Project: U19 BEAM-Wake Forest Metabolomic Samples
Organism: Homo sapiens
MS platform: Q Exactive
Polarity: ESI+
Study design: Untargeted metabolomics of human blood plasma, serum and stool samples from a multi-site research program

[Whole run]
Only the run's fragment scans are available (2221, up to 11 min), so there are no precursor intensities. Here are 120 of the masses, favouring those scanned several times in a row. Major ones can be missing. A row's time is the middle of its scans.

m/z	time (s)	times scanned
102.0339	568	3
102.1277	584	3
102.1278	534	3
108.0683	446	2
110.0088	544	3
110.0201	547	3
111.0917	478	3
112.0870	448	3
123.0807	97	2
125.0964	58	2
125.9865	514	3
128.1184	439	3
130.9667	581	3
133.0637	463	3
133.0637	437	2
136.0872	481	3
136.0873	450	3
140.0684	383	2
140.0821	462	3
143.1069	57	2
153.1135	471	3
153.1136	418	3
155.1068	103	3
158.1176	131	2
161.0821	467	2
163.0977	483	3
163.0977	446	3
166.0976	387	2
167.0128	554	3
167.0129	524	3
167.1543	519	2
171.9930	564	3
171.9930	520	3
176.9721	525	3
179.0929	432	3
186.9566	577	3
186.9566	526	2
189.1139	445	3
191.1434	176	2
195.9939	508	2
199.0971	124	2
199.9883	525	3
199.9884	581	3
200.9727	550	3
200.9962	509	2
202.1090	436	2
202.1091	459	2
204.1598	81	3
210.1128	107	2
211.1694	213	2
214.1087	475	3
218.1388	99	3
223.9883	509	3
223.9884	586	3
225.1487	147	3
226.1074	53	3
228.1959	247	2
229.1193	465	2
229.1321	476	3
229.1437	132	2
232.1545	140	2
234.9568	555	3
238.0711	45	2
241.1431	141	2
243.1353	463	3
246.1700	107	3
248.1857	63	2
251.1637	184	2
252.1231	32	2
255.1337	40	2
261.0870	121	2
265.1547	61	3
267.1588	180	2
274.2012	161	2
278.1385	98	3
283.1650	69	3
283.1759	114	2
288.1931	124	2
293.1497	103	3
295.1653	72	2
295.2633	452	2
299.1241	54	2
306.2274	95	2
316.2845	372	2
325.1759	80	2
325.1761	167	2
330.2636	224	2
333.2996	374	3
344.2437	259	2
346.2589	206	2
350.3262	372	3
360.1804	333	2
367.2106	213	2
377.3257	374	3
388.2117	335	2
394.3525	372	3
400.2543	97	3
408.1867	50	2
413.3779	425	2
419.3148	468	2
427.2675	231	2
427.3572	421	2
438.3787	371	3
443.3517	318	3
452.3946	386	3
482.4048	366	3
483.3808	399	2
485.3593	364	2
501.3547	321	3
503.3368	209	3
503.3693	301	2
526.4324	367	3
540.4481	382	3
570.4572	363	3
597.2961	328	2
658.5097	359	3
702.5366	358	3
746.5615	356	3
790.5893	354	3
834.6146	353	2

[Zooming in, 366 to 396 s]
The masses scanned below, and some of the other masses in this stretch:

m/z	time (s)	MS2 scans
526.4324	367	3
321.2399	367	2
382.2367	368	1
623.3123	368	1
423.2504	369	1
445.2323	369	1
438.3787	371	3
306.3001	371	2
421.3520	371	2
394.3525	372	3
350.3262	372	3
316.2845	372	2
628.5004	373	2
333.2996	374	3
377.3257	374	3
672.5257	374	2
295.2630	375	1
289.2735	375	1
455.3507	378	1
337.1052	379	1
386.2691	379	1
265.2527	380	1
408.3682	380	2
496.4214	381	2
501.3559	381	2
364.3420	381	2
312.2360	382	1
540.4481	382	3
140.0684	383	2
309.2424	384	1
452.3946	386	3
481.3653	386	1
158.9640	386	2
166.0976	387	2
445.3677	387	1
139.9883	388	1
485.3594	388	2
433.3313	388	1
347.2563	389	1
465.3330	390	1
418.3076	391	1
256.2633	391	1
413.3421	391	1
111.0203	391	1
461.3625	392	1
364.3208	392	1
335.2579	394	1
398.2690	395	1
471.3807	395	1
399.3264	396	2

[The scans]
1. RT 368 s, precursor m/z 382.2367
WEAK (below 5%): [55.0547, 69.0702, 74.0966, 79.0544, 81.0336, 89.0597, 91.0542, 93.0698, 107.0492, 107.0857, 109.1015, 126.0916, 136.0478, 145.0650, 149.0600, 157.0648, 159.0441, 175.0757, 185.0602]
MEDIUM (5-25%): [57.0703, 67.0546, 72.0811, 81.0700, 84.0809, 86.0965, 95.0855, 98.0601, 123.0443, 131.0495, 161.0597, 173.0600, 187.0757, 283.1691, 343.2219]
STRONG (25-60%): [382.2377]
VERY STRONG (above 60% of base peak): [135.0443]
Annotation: Tentatively O=C(C=CC=CCCCCCCC=Cc1ccc2c(c1)OCO2)N1CCCC1 or a related isomer (C24H31NO3, [M+H]+). Class: Benzodioxoles.
Ranked candidates for C24H31NO3 [M+H]+:
O=C(C=CC=CCCCCCCC=Cc1ccc2c(c1)OCO2)N1CCCC1: 0.19
CC(C)CNC(=O)C=CC=CC=CCCCCC=Cc1ccc2c(c1)OCO2 (in silico): 0.04
none of these: 0.77
Assigned peaks:
382.2377 precursor
283.1691 C19H23O2+ (loss of C5H9NO)
187.0757 C12H11O2+ (loss of C12H21NO)
175.0757 C11H11O2+
173.0600 C11H9O2+
161.0597 C10H9O2+
135.0443 C8H7O2+
131.0495 C9H7O+
123.0443 C7H7O2+
98.0601 C5H8NO+
95.0855 C7H11+
86.0965 C5H12N+
84.0809 C5H10N+
81.0700 C6H9+
72.0811 C4H10N+
67.0546 C5H7+
57.0703 C4H9+

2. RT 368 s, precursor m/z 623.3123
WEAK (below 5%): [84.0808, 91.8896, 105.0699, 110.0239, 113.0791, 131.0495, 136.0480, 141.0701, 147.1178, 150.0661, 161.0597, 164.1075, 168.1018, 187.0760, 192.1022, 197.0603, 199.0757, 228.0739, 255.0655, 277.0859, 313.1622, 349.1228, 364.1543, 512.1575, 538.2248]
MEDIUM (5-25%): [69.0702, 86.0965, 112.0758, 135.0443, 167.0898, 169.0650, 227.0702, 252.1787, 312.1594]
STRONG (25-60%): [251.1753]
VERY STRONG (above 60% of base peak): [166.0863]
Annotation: [M+H]+ of C38H42N2O6, probably O=C(C1C(C=CC=Cc2ccc3c(c2)OCO3)C(C=CC=Cc2ccc3c(c2)OCO3)C1C(=O)N1CCCCC1)N1CCCCC1. Class: Benzodioxoles.
Ranked candidates for C38H42N2O6 [M+H]+:
O=C(C1C(C=CC=Cc2ccc3c(c2)OCO3)C(C=CC=Cc2ccc3c(c2)OCO3)C1C(=O)N1CCCCC1)N1CCCCC1: 0.74
none of these: 0.26
Assigned peaks:
312.1594 C19H22NO3+
251.1753 C14H23N2O2+
227.0702 C14H11O3+
197.0603 C13H9O2+
169.0650 C12H9O+
166.0863 C9H12NO2+
135.0443 C8H7O2+
112.0758 C6H10NO+
86.0965 C5H12N+
84.0808 C5H10N+ tetrahydropyridinium (piperidine type)
69.0702 C5H9+

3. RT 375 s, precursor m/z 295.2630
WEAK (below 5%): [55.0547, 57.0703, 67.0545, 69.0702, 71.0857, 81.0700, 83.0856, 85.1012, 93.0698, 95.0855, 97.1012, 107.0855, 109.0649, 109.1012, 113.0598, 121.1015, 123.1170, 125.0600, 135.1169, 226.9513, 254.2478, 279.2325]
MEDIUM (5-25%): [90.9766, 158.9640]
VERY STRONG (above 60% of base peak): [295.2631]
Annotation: The ion is C19H35O2+. This scan alone may not settle the call.

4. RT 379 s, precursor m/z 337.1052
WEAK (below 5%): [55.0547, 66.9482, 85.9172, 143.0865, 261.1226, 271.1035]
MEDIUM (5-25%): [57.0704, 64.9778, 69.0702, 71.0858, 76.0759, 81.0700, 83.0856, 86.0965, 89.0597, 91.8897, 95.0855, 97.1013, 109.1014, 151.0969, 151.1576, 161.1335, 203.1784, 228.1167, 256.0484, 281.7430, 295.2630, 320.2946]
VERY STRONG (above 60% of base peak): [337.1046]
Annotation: Fragments with one fitting formula: 151.0969 C6H15O4+, 109.1014 C8H13+, 97.1013 C7H13+, 95.0855 C7H11+, 89.0597 C4H9O2+, 86.0965 C5H12N+, 83.0856 C6H11+, 81.0700 C6H9+, 76.0759 C3H10NO+, 71.0858 C5H11+, 69.0702 C5H9+, 57.0704 C4H9+, 55.0547 C4H7+. Often a marker: 89.0597 (polyethylene glycol unit), 86.0965 (leucine or isoleucine immonium); isomers are possible.

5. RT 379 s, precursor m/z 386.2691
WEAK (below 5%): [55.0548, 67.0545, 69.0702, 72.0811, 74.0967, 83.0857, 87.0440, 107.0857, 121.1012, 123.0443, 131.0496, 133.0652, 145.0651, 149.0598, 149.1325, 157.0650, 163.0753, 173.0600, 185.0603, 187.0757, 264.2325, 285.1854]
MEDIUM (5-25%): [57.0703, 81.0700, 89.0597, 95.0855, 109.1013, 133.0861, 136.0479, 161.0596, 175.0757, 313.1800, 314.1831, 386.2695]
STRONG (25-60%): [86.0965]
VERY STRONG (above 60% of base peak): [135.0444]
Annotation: Tentatively CC(C)CNC(=O)C=CCCCCCCCCC=Cc1ccc2c(c1)OCO2 or a related isomer (C24H35NO3, [M+H]+). Class: Benzodioxoles.
Assigned peaks:
386.2695 precursor
313.1800 C20H25O3+ (loss of C4H11N)
175.0757 C11H11O2+
161.0596 C10H9O2+
135.0444 C8H7O2+
109.1013 C8H13+
95.0855 C7H11+
86.0965 C5H12N+
81.0700 C6H9+
74.0967 C4H12N+
69.0702 C5H9+
57.0703 C4H9+

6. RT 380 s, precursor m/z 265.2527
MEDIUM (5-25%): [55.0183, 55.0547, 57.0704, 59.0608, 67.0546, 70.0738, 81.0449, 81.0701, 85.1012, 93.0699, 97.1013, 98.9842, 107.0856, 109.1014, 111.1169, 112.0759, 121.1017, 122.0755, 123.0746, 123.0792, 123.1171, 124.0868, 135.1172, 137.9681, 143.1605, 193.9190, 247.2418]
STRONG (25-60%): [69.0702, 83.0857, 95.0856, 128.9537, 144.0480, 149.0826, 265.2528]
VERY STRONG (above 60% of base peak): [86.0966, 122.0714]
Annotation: Losses from the precursor: H2O to 247.2418. Fragments with one fitting formula: 135.1172 C10H15+, 123.1171 C9H15+, 121.1017 C9H13+, 111.1169 C8H15+, 109.1014 C8H13+, 107.0856 C8H11+, 97.1013 C7H13+, 95.0856 C7H11+, 93.0699 C7H9+, 85.1012 C6H13+, 83.0857 C6H11+, 81.0701 C6H9+, 69.0702 C5H9+, 67.0546 C5H7+, 59.0608 C2H7N2+, 57.0704 C4H9+, 55.0547 C4H7+, 55.0183 C3H3O+.

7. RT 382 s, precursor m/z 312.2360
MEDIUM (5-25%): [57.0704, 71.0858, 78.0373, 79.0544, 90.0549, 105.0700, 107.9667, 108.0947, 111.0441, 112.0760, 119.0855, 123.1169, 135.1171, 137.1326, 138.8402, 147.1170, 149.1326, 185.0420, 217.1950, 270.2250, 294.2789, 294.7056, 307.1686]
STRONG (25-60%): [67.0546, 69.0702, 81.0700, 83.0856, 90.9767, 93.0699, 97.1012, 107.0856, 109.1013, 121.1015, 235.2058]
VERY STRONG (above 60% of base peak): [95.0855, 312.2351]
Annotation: Losses from the precursor: C2H2O to 270.2250. Tentative formulas, best first: C18H34NOS+ 0.50. If right, neutral C18H33NOS, [M+H]+. Assuming C18H34NOS+: assigned product ions: 270.2250 C16H32NS+, 235.2058 C16H27O+, 217.1950 C16H25+, 149.1326 C11H17+, 147.1170 C11H15+, 137.1326 C10H17+, 135.1171 C10H15+, 123.1169 C9H15+, 121.1015 C9H13+, 119.0855 C9H11+, 112.0760 C6H10NO+, 109.1013 C8H13+, 107.0856 C8H11+, 105.0700 C8H9+, 97.1012 C7H13+, 95.0855 C7H11+, 93.0699 C7H9+, 83.0856 C6H11+, 81.0700 C6H9+, 79.0544 C6H7+, 78.0373 C2H8NS+, 71.0858 C5H11+, 69.0702 C5H9+, 67.0546 C5H7+, 57.0704 C4H9+. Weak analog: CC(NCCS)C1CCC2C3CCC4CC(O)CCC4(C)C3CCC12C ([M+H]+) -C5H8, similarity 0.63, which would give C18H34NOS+.

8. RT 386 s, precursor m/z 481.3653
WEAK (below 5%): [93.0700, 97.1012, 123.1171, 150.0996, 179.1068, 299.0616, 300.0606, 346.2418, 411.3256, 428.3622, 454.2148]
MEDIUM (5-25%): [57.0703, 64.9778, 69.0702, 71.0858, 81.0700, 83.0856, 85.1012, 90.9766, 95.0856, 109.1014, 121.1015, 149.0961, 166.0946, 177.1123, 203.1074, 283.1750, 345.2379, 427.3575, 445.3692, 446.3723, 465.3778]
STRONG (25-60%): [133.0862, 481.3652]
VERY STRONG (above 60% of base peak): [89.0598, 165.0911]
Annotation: C30H50NaO3+; most likely C30H50O3 as [M+Na]+. No structure assigned.
Ranked candidates for C30H50O3 [M+Na]+:
CC(=O)C(C)CCCC(C)CCCC(C)CCCC1(C)CCc2c(C)c(O)c(C)c(C)c2O1: 0.09
Cc1c(C)c2c(c(C)c1OC=O)CCC(C)(CCCC(C)CCCC(C)CCCC(C)C)O2: 0.09
CC(=O)Oc1c(C)c(C)c2c(c1C)CCC(CCCC(C)CCCC(C)CCCC(C)C)O2: 0.05
none of these: 0.77
Assigned peaks:
481.3652 precursor
445.3692 C29H49O3+ (loss of CHNa)
427.3575 C29H47O2+ (loss of CH3NaO)
203.1074 C13H15O2+
165.0911 C10H13O2+
149.0961 C10H13O+
123.1171 C9H15+
121.1015 C9H13+
109.1014 C8H13+
95.0856 C7H11+
85.1012 C6H13+
83.0856 C6H11+
81.0700 C6H9+
71.0858 C5H11+
69.0702 C5H9+
57.0703 C4H9+

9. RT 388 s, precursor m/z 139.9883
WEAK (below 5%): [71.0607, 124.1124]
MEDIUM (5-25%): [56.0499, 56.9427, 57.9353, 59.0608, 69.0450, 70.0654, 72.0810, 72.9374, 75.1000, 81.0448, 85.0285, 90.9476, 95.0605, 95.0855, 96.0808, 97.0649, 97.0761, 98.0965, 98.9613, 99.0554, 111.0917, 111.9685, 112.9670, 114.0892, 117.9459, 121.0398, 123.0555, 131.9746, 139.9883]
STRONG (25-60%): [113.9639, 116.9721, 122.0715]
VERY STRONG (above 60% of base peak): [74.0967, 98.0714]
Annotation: Reads as inorganic or metal-containing ion. This scan alone may not settle the call.

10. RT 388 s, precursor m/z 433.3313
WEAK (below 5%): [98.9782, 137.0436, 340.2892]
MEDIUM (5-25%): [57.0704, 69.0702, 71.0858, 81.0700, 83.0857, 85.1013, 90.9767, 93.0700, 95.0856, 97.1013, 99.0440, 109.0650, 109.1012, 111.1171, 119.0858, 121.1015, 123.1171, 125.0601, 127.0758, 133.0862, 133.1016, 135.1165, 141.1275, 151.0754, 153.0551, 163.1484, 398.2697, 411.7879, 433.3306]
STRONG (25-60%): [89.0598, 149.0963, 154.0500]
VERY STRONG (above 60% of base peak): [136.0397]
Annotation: Ion formula probably C27H45O4+.
Assigned peaks:
433.3306 precursor
163.1484 C12H19+
153.0551 C8H9O3+
151.0754 C9H11O2+
149.0963 C10H13O+
141.1275 C9H17O+
135.1165 C10H15+
133.1016 C10H13+
127.0758 C7H11O2+
125.0601 C7H9O2+
123.1171 C9H15+
121.1015 C9H13+
119.0858 C9H11+
111.1171 C8H15+
109.1012 C8H13+
109.0650 C7H9O+
99.0440 C5H7O2+
97.1013 C7H13+
95.0856 C7H11+
93.0700 C7H9+
85.1013 C6H13+
83.0857 C6H11+
81.0700 C6H9+
71.0858 C5H11+
69.0702 C5H9+
57.0704 C4H9+

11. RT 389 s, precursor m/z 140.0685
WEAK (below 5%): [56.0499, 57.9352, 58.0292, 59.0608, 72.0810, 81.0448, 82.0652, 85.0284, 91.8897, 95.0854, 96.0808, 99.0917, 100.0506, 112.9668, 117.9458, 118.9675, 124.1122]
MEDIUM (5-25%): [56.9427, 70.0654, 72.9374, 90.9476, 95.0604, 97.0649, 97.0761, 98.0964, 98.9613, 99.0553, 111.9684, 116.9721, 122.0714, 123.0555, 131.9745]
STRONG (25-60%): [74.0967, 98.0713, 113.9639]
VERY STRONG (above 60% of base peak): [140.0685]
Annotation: Fragments with one fitting formula: 99.0553 C4H7N2O+, 98.0713 C4H8N3+, 95.0604 C5H7N2+, 81.0448 C4H5N2+, 72.0810 C4H10N+, 70.0654 C4H8N+, 59.0608 C2H7N2+. Often a marker: 70.0654 (proline immonium); isomers are possible.

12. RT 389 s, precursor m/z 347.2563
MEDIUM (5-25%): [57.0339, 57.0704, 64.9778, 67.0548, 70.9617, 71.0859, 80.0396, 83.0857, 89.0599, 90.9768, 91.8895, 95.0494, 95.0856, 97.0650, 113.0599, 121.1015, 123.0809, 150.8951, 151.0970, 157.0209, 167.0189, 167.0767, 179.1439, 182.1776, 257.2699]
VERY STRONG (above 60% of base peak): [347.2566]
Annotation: C20H36NaO3+; most likely C20H36O3 as [M+Na]+. No structure assigned. Another ion of the same compound would help confirm this.
Assigned peaks:
347.2566 precursor
179.1439 C12H19O+ (loss of C8H17NaO2)
123.0809 C8H11O+
121.1015 C9H13+
113.0599 C6H9O2+
97.0650 C6H9O+
95.0856 C7H11+
95.0494 C6H7O+
83.0857 C6H11+
71.0859 C5H11+
67.0548 C5H7+
57.0704 C4H9+
57.0339 C3H5O+

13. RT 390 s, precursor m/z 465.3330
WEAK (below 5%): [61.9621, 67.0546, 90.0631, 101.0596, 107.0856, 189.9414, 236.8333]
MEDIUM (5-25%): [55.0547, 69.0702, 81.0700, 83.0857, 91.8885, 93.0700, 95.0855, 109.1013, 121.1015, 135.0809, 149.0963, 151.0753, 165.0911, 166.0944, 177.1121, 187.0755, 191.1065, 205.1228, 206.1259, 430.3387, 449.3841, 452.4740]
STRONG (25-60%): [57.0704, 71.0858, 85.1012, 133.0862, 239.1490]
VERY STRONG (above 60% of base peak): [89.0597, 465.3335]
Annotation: Ion formula probably C29H46NaO3+. Another ion of the same compound would help confirm this.
Assigned peaks:
465.3335 precursor
205.1228 C13H17O2+
191.1065 C12H15O2+
187.0755 C12H11O2+
165.0911 C10H13O2+
151.0753 C9H11O2+
149.0963 C10H13O+
135.0809 C9H11O+
121.1015 C9H13+
109.1013 C8H13+
107.0856 C8H11+
101.0596 C5H9O2+
95.0855 C7H11+
93.0700 C7H9+
85.1012 C6H13+
83.0857 C6H11+
81.0700 C6H9+
71.0858 C5H11+
69.0702 C5H9+
67.0546 C5H7+
57.0704 C4H9+
55.0547 C4H7+

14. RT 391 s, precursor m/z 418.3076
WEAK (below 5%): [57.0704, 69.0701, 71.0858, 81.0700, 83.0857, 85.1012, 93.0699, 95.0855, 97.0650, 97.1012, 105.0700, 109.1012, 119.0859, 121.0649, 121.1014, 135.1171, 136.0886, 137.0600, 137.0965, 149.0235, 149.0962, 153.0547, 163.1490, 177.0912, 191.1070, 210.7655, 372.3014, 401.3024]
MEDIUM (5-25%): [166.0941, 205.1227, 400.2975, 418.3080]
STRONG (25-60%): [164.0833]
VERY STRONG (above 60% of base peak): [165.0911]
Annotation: Tentative formulas, best first: C24H40N3O3+ 0.70. If right, neutral C24H39N3O3, [M+H]+. Assuming C24H40N3O3+: peaks explained: 400.2975 C24H38N3O2+, 205.1227 C13H17O2+, 165.0911 C10H13O2+, 149.0962 C10H13O+.

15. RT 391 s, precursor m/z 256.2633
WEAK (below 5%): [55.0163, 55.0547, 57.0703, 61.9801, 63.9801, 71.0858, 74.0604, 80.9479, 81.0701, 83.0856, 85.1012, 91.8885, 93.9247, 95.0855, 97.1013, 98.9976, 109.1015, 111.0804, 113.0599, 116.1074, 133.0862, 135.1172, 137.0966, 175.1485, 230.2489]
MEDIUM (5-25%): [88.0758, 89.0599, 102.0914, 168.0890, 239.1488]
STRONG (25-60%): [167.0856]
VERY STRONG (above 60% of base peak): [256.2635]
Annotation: The ion is C16H34NO+.

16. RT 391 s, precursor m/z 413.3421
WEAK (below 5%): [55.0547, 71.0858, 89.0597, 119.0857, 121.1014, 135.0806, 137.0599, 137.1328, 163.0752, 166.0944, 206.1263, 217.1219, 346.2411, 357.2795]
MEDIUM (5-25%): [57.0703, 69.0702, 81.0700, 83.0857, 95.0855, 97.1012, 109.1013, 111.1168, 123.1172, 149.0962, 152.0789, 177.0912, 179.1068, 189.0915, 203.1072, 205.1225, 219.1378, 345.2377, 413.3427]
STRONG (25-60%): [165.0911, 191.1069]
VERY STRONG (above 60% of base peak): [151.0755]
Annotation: Tentatively CC(C)=CCCC(C)CCCC(C)=CCCC1(C)CCc2cc(O)c(C)c(C)c2O1 or a related isomer (C28H44O2, [M+H]+). Class: Prenol lipids.
Ranked candidates for C28H44O2 [M+H]+:
CC(C)=CCCC(C)CCCC(C)=CCCC1(C)CCc2cc(O)c(C)c(C)c2O1: 0.36
CC(=CCCC1(C)CCc2c(C)c(O)cc(C)c2O1)CCC=C(C)CCCC(C)C: 0.20
C=CC(C(C)CCC=C(C)CCCC(C)C)C1(C)CCc2c(C)c(O)cc(C)c2O1: 0.03
none of these: 0.41
Assigned peaks:
413.3427 precursor
219.1378 C14H19O2+ (loss of C14H26)
205.1225 C13H17O2+
203.1072 C13H15O2+
191.1069 C12H15O2+
189.0915 C12H13O2+
179.1068 C11H15O2+
177.0912 C11H13O2+
165.0911 C10H13O2+
151.0755 C9H11O2+
149.0962 C10H13O+
123.1172 C9H15+
119.0857 C9H11+
111.1168 C8H15+
109.1013 C8H13+
97.1012 C7H13+
95.0855 C7H11+
83.0857 C6H11+
81.0700 C6H9+
69.0702 C5H9+
57.0703 C4H9+

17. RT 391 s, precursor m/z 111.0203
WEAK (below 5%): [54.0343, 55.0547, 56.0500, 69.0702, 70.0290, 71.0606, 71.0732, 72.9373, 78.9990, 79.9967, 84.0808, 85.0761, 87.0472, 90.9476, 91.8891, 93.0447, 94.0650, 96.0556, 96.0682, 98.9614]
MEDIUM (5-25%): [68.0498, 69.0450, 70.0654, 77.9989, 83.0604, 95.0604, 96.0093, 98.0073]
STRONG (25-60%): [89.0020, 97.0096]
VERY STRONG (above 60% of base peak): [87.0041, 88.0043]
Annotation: No annotation.

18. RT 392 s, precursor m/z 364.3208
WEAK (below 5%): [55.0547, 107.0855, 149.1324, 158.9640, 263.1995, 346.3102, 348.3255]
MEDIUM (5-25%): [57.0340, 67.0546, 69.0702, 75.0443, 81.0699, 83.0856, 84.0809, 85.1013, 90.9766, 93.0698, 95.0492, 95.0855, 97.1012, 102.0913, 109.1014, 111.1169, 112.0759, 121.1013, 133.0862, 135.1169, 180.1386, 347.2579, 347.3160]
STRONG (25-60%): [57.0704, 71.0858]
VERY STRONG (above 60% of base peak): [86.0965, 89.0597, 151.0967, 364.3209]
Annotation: Fragments with one fitting formula: 151.0967 C6H15O4+, 149.1324 C11H17+, 135.1169 C10H15+, 133.0862 C6H13O3+, 121.1013 C9H13+, 112.0759 C6H10NO+, 111.1169 C8H15+, 109.1014 C8H13+, 107.0855 C8H11+, 102.0913 C5H12NO+, 97.1012 C7H13+, 95.0855 C7H11+, 95.0492 C6H7O+, 93.0698 C7H9+, 89.0597 C4H9O2+, 86.0965 C5H12N+, 85.1013 C6H13+, 84.0809 C5H10N+, 83.0856 C6H11+, 81.0699 C6H9+, 75.0443 C3H7O2+, 71.0858 C5H11+, 69.0702 C5H9+, 67.0546 C5H7+, 57.0704 C4H9+, 57.0340 C3H5O+. Often a marker: 133.0862 (polyethylene glycol unit), 89.0597 (polyethylene glycol unit), 86.0965 (leucine or isoleucine immonium); isomers are possible.

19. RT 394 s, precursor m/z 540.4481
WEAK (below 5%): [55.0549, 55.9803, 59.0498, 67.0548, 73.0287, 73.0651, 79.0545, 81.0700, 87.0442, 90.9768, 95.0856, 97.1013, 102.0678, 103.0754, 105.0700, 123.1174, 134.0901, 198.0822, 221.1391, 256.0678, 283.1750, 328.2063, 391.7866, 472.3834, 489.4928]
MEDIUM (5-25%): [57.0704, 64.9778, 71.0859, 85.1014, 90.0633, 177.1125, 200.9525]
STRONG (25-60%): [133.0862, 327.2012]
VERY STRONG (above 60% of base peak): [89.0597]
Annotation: Tentatively CCCCCCCCCCCCCCOCCOCCOCCOCCOCCOCCOCCO or a related isomer (C28H58O8, [M+NH4]+). Class: Organooxygen compounds.
Assigned peaks:
327.2012 C14H31O8+
85.1014 C6H13+
71.0859 C5H11+
57.0704 C4H9+

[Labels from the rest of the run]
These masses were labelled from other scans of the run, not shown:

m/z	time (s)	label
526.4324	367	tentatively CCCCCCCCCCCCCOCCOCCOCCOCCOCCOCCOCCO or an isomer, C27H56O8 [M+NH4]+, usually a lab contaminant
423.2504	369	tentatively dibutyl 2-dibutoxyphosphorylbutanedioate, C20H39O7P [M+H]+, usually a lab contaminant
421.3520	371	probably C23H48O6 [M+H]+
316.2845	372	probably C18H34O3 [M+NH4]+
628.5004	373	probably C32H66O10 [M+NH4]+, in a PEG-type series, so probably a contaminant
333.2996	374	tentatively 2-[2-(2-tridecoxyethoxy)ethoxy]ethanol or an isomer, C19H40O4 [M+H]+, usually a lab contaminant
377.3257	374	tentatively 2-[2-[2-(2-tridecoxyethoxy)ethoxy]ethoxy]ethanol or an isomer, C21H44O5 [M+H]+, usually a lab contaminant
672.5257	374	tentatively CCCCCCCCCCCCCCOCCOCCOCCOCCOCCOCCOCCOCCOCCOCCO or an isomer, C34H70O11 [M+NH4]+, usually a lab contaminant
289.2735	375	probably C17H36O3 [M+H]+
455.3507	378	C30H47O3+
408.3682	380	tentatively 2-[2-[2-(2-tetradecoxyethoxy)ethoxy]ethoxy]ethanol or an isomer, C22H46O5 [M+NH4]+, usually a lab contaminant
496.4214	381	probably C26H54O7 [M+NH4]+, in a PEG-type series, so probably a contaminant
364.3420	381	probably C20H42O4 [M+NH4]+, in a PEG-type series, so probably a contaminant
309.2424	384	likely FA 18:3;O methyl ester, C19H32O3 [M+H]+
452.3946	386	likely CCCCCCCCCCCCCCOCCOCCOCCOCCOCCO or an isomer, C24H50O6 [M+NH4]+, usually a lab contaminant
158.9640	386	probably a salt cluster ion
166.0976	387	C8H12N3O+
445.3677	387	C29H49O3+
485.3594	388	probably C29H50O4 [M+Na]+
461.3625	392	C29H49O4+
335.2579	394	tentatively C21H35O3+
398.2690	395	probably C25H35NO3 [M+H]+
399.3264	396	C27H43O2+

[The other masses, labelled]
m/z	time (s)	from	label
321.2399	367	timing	probably [M+Na]+ of the molecule that gives 316.2845 (C18H34O3)
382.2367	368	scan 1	tentatively O=C(C=CC=CCCCCCCC=Cc1ccc2c(c1)OCO2)N1CCCC1 or an isomer, C24H31NO3 [M+H]+
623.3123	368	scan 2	likely O=C(C1C(C=CC=Cc2ccc3c(c2)OCO3)C(C=CC=Cc2ccc3c(c2)OCO3)C1C(=O)N1CCCCC1)N1CCCCC1, C38H42N2O6 [M+H]+
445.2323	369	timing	probably [M+Na]+ of the molecule that gives 423.2504 (tentatively dibutyl 2-dibutoxyphosphorylbutanedioate), usually a lab contaminant
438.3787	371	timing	probably [M+NH4]+ of the molecule that gives 421.3520 (C23H48O6)
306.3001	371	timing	probably [M+NH4]+ of the molecule that gives 289.2735 (C17H36O3)
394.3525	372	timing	probably [M+NH4]+ of the molecule that gives 377.3257 (C21H44O5), usually a lab contaminant
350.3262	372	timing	probably [M+NH4]+ of the molecule that gives 333.2996 (tentatively 2-[2-(2-tridecoxyethoxy)ethoxy]ethanol or an isomer), usually a lab contaminant
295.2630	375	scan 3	probably C19H35O2+
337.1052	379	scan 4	no label
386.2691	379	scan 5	tentatively CC(C)CNC(=O)C=CCCCCCCCCC=Cc1ccc2c(c1)OCO2 or an isomer, C24H35NO3 [M+H]+
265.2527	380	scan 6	no label
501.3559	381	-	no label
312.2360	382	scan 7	no label
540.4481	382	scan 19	tentatively CCCCCCCCCCCCCCOCCOCCOCCOCCOCCOCCOCCO or an isomer, C28H58O8 [M+NH4]+, usually a lab contaminant
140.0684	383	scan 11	no label
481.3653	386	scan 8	probably C30H50O3 [M+Na]+
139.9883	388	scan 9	probably an inorganic or metal-containing ion
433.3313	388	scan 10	tentatively C27H45O4+
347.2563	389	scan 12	probably C20H36O3 [M+Na]+
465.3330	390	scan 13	tentatively C29H46NaO3+
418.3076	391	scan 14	no label
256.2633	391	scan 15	probably C16H34NO+
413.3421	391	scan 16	tentatively CC(C)=CCCC(C)CCCC(C)=CCCC1(C)CCc2cc(O)c(C)c(C)c2O1 or an isomer, C28H44O2 [M+H]+
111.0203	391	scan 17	no label
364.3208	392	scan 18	no label
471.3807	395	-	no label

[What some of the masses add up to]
- At 369 s, 2 masses probably come from one molecule, tentatively dibutyl 2-dibutoxyphosphorylbutanedioate (C20H39O7P), usually a lab contaminant: 423.2504 [M+H]+ and 445.2323 [M+Na]+.
- At 371 s, 2 masses probably come from one molecule, C23H48O6: 421.3520 [M+H]+ and 438.3787 [M+NH4]+.
- At 372 s, 2 masses probably come from one molecule, C18H34O3: 316.2845 [M+NH4]+ and 321.2399 [M+Na]+.
- At 374 s, 2 masses probably come from one molecule, tentatively 2-[2-(2-tridecoxyethoxy)ethoxy]ethanol or an isomer (C19H40O4), usually a lab contaminant: 333.2996 [M+H]+ and 350.3262 [M+NH4]+.
- At 374 s, 2 masses probably come from one molecule, tentatively 2-[2-[2-(2-tridecoxyethoxy)ethoxy]ethoxy]ethanol or an isomer (C21H44O5), usually a lab contaminant: 377.3257 [M+H]+ and 394.3525 [M+NH4]+.
- At 375 s, 2 masses probably come from one molecule, C17H36O3: 289.2735 [M+H]+ and 306.3001 [M+NH4]+.